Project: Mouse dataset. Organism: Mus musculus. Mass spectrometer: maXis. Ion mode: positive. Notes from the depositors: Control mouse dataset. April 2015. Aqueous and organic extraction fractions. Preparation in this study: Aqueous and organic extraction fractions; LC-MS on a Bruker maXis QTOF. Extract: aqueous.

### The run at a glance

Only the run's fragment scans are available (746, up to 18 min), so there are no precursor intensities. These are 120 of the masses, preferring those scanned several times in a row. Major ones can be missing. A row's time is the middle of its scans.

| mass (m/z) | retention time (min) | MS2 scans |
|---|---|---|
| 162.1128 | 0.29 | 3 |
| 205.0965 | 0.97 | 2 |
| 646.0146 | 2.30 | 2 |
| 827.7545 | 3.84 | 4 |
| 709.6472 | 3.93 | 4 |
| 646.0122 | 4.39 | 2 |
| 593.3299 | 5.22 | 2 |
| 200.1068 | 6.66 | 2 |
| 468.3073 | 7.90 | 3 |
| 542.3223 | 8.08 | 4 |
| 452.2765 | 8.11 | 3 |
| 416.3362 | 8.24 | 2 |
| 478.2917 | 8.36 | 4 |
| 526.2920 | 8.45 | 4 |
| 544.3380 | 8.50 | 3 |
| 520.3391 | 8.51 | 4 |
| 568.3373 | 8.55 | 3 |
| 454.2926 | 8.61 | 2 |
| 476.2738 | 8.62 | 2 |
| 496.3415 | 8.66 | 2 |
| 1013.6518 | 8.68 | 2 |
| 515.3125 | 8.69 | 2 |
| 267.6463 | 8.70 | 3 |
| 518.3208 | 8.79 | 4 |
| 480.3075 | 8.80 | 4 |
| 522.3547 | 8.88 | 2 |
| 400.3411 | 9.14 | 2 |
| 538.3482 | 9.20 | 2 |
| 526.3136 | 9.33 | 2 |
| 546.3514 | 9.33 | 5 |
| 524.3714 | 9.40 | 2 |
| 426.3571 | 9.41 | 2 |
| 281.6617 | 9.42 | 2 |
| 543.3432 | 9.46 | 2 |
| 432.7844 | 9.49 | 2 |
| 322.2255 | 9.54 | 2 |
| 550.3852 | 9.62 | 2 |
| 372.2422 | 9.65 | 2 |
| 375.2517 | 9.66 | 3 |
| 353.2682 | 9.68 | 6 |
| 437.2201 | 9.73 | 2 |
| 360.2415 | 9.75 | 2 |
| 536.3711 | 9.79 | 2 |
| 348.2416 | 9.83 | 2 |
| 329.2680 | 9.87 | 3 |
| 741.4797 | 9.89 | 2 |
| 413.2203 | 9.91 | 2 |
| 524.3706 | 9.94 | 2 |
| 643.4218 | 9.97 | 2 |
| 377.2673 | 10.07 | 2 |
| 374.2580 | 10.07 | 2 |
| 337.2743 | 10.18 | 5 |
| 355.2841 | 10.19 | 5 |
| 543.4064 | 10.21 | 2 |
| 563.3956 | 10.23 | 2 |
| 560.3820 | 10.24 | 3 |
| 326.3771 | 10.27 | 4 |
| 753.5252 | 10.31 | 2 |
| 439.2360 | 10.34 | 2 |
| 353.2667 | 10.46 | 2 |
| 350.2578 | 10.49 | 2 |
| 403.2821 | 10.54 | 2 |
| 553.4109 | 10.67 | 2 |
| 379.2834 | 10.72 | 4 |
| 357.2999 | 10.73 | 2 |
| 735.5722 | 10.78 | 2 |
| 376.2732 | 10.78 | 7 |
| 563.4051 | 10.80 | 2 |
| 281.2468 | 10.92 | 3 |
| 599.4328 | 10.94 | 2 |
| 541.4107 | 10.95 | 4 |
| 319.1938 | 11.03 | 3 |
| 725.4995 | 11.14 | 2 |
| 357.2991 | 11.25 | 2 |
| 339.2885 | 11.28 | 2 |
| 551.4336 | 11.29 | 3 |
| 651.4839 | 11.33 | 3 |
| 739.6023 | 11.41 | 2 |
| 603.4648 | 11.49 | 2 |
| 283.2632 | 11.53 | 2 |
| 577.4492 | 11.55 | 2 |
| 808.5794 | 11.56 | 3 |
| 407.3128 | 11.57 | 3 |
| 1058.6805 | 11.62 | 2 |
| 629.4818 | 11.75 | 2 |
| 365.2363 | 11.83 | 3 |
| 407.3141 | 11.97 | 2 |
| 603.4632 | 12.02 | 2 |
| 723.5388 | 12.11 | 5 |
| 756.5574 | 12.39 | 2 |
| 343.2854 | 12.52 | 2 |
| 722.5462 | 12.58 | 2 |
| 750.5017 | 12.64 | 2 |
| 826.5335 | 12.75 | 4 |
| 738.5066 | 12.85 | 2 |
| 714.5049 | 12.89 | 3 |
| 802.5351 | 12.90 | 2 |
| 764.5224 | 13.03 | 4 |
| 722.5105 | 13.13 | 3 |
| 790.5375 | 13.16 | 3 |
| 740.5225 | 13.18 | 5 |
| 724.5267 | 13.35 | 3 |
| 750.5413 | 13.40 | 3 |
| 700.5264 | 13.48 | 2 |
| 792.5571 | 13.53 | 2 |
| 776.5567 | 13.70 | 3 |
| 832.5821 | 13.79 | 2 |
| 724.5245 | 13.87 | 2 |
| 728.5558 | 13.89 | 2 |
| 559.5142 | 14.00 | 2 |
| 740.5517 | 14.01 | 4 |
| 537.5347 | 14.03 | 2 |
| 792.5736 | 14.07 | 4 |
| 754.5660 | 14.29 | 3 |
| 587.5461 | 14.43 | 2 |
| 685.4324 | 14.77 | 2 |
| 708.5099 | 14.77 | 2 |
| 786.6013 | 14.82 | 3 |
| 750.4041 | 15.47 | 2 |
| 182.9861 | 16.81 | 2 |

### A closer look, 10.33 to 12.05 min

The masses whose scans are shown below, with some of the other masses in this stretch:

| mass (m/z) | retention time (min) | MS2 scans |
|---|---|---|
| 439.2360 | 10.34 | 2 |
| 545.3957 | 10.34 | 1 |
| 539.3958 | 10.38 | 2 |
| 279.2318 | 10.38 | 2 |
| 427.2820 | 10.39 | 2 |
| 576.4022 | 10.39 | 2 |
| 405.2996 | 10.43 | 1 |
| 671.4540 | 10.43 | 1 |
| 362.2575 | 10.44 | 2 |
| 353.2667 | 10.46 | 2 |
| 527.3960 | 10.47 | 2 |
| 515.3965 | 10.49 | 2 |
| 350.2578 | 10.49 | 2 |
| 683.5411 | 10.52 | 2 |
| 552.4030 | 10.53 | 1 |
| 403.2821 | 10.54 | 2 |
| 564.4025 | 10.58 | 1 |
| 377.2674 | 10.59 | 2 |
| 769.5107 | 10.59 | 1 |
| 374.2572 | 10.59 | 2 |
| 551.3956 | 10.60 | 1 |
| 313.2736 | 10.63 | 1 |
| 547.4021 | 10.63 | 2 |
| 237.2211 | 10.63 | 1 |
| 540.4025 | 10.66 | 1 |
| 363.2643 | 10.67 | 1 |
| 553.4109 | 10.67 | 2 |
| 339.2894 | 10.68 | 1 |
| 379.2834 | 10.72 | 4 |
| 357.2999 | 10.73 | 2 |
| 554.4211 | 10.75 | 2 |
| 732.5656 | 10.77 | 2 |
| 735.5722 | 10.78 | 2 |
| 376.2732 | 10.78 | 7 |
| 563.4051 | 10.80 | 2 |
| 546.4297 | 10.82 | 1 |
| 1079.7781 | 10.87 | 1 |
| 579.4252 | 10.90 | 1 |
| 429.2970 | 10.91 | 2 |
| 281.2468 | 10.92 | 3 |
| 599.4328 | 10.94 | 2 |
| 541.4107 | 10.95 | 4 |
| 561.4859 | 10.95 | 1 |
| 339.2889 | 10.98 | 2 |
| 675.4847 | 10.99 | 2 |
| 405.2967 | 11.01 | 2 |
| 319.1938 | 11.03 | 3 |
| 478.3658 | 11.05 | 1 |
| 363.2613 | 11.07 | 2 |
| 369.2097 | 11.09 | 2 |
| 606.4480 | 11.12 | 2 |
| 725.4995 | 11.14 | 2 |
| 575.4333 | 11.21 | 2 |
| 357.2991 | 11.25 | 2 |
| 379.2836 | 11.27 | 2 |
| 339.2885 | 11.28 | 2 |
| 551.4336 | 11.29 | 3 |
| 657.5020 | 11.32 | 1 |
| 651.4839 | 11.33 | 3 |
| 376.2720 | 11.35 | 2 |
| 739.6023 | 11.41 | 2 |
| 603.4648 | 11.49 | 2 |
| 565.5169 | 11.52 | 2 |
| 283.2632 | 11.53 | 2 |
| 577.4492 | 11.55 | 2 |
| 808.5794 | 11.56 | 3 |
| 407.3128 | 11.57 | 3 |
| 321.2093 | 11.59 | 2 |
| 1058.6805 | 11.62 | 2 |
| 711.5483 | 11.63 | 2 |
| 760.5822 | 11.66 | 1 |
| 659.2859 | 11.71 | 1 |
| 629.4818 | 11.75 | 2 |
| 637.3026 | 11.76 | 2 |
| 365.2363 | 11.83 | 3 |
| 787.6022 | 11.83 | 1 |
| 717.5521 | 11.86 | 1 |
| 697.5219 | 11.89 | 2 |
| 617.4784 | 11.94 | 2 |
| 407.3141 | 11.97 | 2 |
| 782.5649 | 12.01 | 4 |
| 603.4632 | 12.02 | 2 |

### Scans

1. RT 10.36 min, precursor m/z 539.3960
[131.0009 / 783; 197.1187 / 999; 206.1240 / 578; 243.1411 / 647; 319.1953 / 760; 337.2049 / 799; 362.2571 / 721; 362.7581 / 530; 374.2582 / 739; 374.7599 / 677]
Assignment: No formula scored well. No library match.

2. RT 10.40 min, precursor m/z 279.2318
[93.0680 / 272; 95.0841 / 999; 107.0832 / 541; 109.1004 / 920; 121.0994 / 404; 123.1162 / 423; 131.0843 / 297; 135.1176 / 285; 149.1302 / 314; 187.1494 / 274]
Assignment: The ion is C18H31O2+. This scan alone may not settle the call.

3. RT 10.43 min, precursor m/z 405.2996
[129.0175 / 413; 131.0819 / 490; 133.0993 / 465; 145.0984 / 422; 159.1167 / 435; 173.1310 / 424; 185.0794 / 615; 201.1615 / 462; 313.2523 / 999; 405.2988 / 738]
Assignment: A weak lead: MG 22:5, C25H40O4, [M+H]+.
Assigned peaks: m/z 405.2988 C25H41O4+ (precursor); m/z 313.2523 C22H33O+; m/z 201.1615 C15H21+; m/z 185.0794 C9H13O4+; m/z 173.1310 C13H17+; m/z 159.1167 C12H15+; m/z 129.0175 C5H5O4+

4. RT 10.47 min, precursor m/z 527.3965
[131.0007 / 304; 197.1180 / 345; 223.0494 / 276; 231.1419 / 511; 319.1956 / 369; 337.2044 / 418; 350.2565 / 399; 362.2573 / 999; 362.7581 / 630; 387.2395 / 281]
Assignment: No formula scored well. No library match.

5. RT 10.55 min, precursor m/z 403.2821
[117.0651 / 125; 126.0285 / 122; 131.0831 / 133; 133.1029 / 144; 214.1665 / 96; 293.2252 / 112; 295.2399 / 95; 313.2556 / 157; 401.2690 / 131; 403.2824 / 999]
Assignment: Ion formula probably C25H39O4+.

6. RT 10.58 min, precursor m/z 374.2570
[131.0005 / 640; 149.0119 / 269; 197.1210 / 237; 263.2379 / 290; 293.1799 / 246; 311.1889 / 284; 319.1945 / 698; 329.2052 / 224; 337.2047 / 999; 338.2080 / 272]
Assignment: No formula scored well. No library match.

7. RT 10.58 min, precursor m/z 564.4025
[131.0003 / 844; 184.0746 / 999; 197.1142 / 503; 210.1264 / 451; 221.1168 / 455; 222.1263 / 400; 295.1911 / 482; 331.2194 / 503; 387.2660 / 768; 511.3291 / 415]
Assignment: No formula scored well. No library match.

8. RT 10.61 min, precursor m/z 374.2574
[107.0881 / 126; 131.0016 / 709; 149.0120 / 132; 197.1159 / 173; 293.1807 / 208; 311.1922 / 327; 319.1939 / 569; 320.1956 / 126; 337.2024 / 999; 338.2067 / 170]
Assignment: No formula scored well. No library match.

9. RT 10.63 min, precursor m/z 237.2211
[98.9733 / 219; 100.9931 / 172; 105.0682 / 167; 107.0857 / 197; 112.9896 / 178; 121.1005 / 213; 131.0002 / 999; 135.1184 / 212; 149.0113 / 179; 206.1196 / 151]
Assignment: Ion formula probably C16H29O+. Some main peaks are unassigned, so the spectrum may be mixed.

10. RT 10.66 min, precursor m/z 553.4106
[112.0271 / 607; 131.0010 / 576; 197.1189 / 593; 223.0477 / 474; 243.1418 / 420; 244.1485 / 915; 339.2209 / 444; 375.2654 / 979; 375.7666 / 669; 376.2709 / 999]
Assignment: No formula scored well. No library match.

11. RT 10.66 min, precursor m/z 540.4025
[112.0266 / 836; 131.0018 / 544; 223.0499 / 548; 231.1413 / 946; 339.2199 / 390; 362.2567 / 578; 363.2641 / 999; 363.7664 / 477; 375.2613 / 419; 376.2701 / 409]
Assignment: No formula scored well. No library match.

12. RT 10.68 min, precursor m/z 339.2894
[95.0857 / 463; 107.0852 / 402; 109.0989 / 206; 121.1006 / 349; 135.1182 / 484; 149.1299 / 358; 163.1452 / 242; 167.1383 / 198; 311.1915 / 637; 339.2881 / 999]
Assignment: Ion formula probably C21H39O3+.

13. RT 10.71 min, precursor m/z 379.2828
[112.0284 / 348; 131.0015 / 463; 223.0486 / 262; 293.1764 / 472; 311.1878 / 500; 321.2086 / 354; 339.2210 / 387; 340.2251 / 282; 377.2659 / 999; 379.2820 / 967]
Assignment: The ion is C21H40NaO4+. Another ion of the same compound would help confirm this. Some main peaks are unassigned, so the spectrum may be mixed.

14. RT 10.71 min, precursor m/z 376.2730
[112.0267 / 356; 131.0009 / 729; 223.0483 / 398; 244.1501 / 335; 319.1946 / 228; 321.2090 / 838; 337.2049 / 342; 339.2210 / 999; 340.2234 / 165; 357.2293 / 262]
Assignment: No formula scored well. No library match.

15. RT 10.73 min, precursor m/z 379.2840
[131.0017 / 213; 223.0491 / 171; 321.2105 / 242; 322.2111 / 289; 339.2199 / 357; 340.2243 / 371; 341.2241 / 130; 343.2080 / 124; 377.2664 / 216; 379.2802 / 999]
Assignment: Ion formula probably C23H39O4+. This scan alone may not settle the call. Some main peaks are unassigned, so the spectrum may be mixed.

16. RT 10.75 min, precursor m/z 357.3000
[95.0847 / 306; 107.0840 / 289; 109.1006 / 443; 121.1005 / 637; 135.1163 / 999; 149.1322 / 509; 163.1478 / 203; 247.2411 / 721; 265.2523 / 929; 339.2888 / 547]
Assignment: Tentative: MG 18:1 (C21H40O4, [M+H]+).
Assigned peaks: m/z 339.2888 C21H39O3+; m/z 265.2523 C18H33O+; m/z 247.2411 C18H31+; m/z 163.1478 C12H19+; m/z 149.1322 C11H17+; m/z 135.1163 C10H15+; m/z 121.1005 C9H13+; m/z 109.1006 C8H13+; m/z 107.0840 C8H11+; m/z 95.0847 C7H11+

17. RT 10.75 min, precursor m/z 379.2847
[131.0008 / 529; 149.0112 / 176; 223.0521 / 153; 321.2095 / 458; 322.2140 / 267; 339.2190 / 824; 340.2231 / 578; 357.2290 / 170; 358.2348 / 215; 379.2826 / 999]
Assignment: Elutes with scan 16, and together they fit one molecule, C21H40O4, as [M+H]+ there and [M+Na]+ here. Going by this scan only: Ion formula probably C23H39O4+. This scan alone may not settle the call. Some main peaks are unassigned, so the spectrum may be mixed.

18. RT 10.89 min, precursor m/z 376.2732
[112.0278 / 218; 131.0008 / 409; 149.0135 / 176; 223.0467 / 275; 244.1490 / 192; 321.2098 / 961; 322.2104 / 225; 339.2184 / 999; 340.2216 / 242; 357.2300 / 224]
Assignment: No formula scored well. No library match.

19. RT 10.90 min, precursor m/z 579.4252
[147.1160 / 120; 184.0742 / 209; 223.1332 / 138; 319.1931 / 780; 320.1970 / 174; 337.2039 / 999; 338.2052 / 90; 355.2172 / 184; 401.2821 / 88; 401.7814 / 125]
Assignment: Small ions: 147.1160 C11H15+. No formula scored well. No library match.

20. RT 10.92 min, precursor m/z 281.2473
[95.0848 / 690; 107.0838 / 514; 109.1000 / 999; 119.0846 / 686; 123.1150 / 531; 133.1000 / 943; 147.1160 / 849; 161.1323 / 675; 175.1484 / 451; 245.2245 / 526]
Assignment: The ion is C18H33O2+. This scan alone may not settle the call.
Assigned peaks: m/z 245.2245 C18H29+; m/z 147.1160 C11H15+; m/z 133.1000 C10H13+; m/z 119.0846 C9H11+; m/z 109.1000 C8H13+; m/z 95.0848 C7H11+

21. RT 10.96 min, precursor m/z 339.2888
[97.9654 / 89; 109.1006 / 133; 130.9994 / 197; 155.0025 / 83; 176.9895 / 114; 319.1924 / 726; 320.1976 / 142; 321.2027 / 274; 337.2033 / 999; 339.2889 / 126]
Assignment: Ion formula probably C21H39O3+. Some main peaks are unassigned, so the spectrum may be mixed.

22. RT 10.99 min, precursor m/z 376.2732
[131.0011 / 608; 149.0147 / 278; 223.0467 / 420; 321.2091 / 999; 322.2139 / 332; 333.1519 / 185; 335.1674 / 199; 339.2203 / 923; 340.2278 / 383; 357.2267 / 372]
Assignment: No formula scored well. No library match.

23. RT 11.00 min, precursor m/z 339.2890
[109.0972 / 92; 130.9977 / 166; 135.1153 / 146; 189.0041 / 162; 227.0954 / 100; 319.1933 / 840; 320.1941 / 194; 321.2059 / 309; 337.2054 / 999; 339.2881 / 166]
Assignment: Ion formula probably C21H39O3+. Some main peaks are unassigned, so the spectrum may be mixed.

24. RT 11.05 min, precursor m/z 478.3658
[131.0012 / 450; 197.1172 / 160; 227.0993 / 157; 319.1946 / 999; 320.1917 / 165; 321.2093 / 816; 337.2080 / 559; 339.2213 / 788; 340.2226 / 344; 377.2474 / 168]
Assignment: No formula scored well. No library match.

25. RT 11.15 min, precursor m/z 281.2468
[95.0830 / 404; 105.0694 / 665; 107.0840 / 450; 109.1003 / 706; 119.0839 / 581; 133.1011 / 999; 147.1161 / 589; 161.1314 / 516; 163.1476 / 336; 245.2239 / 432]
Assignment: C18H33O2+; most likely C18H32O2 as [M+H]+. No structure assigned.

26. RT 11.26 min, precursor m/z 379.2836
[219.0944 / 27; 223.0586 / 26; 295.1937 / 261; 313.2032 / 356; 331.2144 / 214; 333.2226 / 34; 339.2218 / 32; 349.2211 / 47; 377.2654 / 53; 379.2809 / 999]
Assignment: The ion is C21H40NaO4+. Another ion of the same compound would help confirm this.

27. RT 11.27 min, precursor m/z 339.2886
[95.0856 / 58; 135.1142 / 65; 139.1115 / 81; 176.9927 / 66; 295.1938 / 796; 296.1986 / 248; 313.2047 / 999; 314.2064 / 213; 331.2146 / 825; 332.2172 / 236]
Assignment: Ion formula probably C21H39O3+. Some main peaks are unassigned, so the spectrum may be mixed.

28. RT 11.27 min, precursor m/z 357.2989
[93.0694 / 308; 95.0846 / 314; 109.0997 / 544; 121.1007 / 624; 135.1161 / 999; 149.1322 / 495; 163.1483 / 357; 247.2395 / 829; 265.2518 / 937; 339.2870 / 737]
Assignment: Level 3: C21H40O4 | [M+H]+ | MG 18:1 or isomer. Class: monoacylglycerol.
Assigned peaks: m/z 339.2870 C21H39O3+; m/z 265.2518 C18H33O+; m/z 247.2395 C18H31+; m/z 163.1483 C12H19+; m/z 149.1322 C11H17+; m/z 135.1161 C10H15+; m/z 121.1007 C9H13+; m/z 109.0997 C8H13+; m/z 95.0846 C7H11+; m/z 93.0694 C7H9+

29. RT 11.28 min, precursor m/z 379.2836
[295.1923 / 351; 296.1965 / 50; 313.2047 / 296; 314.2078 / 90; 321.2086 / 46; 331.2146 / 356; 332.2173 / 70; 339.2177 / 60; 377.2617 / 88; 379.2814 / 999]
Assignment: Comes out with scan 28, and the two masses fit one molecule, C21H40O4, as [M+H]+ there and [M+Na]+ here. So this ion is probably C21H40NaO4+.

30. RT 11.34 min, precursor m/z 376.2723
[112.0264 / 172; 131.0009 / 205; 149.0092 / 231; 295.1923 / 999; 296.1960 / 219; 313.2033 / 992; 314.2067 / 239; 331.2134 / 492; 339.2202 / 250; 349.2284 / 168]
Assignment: Precursor loses C2H7N to 331.2134. No formula scored well. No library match.

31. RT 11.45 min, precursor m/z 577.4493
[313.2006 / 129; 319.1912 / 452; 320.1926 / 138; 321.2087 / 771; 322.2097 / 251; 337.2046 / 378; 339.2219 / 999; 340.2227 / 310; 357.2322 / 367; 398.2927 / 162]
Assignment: No formula scored well. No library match.

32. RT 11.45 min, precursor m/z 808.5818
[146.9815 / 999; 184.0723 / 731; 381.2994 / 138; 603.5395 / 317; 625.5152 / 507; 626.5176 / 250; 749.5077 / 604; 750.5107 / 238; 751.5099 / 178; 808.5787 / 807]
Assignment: Ion formula probably C46H83NO8P+. This scan alone may not settle the call.
Assigned peaks: m/z 808.5787 C46H83NO8P+ (precursor); m/z 749.5077 C43H74O8P+; m/z 381.2994 C23H41O4+

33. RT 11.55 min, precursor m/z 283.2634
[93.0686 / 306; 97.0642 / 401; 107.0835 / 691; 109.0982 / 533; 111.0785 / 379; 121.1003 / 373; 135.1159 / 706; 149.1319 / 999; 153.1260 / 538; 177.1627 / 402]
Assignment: The ion is C18H35O2+. This scan alone may not settle the call.
Assigned peaks: m/z 153.1260 C10H17O+; m/z 149.1319 C11H17+; m/z 135.1159 C10H15+; m/z 121.1003 C9H13+; m/z 97.0642 C6H9O+; m/z 93.0686 C7H9+

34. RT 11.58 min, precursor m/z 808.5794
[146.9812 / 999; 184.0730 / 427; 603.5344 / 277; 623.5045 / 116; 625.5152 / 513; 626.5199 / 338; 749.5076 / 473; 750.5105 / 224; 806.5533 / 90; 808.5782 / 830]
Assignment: The ion is C44H84NNaO8P+. Likely class: Glycerophospholipids.
Assigned peaks: m/z 808.5782 C44H84NNaO8P+ (precursor); m/z 749.5076 C41H75NaO8P+; m/z 146.9812 C2H5NaO4P+

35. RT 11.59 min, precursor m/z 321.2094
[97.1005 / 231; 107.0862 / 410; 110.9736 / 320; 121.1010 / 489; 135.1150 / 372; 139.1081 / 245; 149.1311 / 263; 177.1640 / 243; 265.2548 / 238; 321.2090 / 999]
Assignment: Small ions: 149.1311 C11H17+, 121.1010 C9H13+, 97.1005 C7H13+. No formula scored well. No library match.

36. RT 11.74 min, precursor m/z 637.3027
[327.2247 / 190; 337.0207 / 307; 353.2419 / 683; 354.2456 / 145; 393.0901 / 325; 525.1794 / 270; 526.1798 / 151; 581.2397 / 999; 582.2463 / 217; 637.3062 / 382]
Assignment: Ion formula probably C23H46N6NaO13+.

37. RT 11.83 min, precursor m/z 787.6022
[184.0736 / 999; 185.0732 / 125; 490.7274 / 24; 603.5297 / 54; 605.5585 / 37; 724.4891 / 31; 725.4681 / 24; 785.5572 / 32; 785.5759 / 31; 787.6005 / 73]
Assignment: Ion formula probably C44H85NO8P+. The selected precursor is its M+1 isotope peak.

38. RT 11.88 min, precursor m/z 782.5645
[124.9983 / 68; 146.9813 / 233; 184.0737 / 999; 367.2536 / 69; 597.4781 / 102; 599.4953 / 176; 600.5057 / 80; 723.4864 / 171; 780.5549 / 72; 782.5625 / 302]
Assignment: C44H81NO8P+; most likely C44H80NO8P as [M+H]+. No structure assigned. Likely class: Glycerophospholipids.
Assigned peaks: m/z 782.5625 C44H81NO8P+ (precursor); m/z 600.5057 C35H71NO4P+; m/z 597.4781 C32H70O7P+; m/z 124.9983 C2H6O4P+

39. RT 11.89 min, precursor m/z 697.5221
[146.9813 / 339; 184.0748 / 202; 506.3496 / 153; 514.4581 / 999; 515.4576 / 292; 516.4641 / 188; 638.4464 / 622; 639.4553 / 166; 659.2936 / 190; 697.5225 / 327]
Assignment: C37H75N2NaO6P+; most likely C37H75N2O6P as [M+Na]+. No structure assigned.
Assigned peaks: m/z 697.5225 C37H75N2NaO6P+ (precursor); m/z 638.4464 C34H66NNaO6P+; m/z 146.9813 C2H5NaO4P+

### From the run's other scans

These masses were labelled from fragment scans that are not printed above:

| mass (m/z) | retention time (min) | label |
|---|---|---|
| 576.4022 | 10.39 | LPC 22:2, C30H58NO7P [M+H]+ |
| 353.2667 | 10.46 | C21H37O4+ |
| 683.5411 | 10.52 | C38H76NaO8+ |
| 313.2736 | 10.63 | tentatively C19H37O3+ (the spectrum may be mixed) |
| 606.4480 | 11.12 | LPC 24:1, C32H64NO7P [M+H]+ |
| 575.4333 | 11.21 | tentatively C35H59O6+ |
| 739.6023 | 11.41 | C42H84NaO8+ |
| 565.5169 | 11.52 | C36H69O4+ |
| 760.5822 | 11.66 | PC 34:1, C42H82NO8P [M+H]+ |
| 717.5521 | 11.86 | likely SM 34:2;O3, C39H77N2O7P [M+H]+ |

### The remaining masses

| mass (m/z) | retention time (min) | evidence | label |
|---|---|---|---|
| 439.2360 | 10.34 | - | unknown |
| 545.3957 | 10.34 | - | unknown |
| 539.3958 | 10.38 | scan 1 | unknown |
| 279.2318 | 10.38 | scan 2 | probably C18H31O2+ |
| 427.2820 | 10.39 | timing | probably [M+Na]+ of the molecule that gives 405.2996 (tentatively MG 22:5) |
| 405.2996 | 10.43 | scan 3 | tentatively MG 22:5, C25H40O4 [M+H]+ |
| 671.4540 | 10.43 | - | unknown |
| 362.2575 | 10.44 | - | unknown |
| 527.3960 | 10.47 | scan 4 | unknown |
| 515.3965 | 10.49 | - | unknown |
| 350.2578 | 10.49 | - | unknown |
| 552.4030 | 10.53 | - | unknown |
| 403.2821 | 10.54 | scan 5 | tentatively C25H39O4+ |
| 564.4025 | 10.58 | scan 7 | unknown |
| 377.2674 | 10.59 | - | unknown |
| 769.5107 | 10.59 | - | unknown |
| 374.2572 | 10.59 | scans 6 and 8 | unknown |
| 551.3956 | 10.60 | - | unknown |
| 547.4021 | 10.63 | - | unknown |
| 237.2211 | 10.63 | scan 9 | tentatively C16H29O+ (the spectrum may be mixed) |
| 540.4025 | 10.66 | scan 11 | unknown |
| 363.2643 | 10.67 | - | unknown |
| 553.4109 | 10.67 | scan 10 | unknown |
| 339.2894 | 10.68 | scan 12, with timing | probably [M+H-H2O]+ of the molecule that gives 357.2999 (tentatively MG 18:1 or an isomer) |
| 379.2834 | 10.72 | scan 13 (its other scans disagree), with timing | probably [M+Na]+ of the molecule that gives 357.2999 (tentatively MG 18:1 or an isomer) |
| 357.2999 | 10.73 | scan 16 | tentatively MG 18:1 or an isomer, C21H40O4 [M+H]+ |
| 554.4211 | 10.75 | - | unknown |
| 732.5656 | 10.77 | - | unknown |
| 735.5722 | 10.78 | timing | probably [2M+Na]+ of the molecule that gives 357.2999 (tentatively MG 18:1 or an isomer) |
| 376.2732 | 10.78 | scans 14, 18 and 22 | unknown |
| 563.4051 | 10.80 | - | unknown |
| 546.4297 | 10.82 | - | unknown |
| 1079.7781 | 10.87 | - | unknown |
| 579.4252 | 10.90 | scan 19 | unknown |
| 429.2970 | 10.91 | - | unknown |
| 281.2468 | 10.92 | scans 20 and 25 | probably C18H32O2 [M+H]+ |
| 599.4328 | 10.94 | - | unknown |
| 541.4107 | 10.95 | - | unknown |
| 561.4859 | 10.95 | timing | probably [2M+H]+ of the molecule that gives 281.2468 (C18H32O2) |
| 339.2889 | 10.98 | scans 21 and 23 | tentatively C21H39O3+ (the spectrum may be mixed) |
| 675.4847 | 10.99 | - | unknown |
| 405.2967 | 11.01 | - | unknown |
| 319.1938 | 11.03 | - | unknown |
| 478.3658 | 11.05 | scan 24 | unknown |
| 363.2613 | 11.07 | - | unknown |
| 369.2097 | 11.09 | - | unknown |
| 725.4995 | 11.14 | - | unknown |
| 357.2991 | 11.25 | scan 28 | tentatively MG 18:1 or an isomer, C21H40O4 [M+H]+ |
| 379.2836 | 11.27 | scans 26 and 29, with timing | probably [M+Na]+ of the molecule that gives 357.2991 (tentatively MG 18:1 or an isomer) |
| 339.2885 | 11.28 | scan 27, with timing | probably [M+H-H2O]+ of the molecule that gives 357.2991 (tentatively MG 18:1 or an isomer) |
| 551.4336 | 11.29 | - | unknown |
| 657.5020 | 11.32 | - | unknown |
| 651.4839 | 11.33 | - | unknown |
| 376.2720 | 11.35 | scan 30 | unknown |
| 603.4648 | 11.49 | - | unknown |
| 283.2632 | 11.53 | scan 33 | probably C18H35O2+ |
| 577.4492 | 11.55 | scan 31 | unknown |
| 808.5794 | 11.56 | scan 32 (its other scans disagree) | tentatively C46H83NO8P+ |
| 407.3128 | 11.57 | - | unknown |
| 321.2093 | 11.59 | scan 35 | unknown |
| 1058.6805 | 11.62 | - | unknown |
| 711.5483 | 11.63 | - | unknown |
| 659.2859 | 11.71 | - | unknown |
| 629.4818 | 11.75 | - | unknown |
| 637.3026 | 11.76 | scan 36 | tentatively C23H46N6NaO13+ |
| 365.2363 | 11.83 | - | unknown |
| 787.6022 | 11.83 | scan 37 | perhaps an isotope peak of C44H85NO8P+ |
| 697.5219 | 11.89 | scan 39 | probably C37H75N2O6P [M+Na]+ |
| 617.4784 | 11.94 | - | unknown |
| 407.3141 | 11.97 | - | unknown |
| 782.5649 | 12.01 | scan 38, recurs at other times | probably C44H80NO8P [M+H]+ (perhaps background, or a peak's tail) |
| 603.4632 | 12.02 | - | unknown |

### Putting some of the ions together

- At 10.43 min, 2 masses probably come from one molecule, tentatively MG 22:5 (C25H40O4): 405.2996 [M+H]+ and 427.2820 [M+Na]+.
- At 10.73 min, 4 masses probably come from one molecule, tentatively MG 18:1 or an isomer (C21H40O4): 357.2999 [M+H]+, 379.2834 [M+Na]+, 339.2894 [M+H-H2O]+ and 735.5722 [2M+Na]+.
- At 10.92 min, 2 masses probably come from one molecule, C18H32O2: 281.2468 [M+H]+ and 561.4859 [2M+H]+.
- At 11.25 min, 3 masses probably come from one molecule, tentatively MG 18:1 or an isomer (C21H40O4): 357.2991 [M+H]+, 379.2836 [M+Na]+ and 339.2885 [M+H-H2O]+.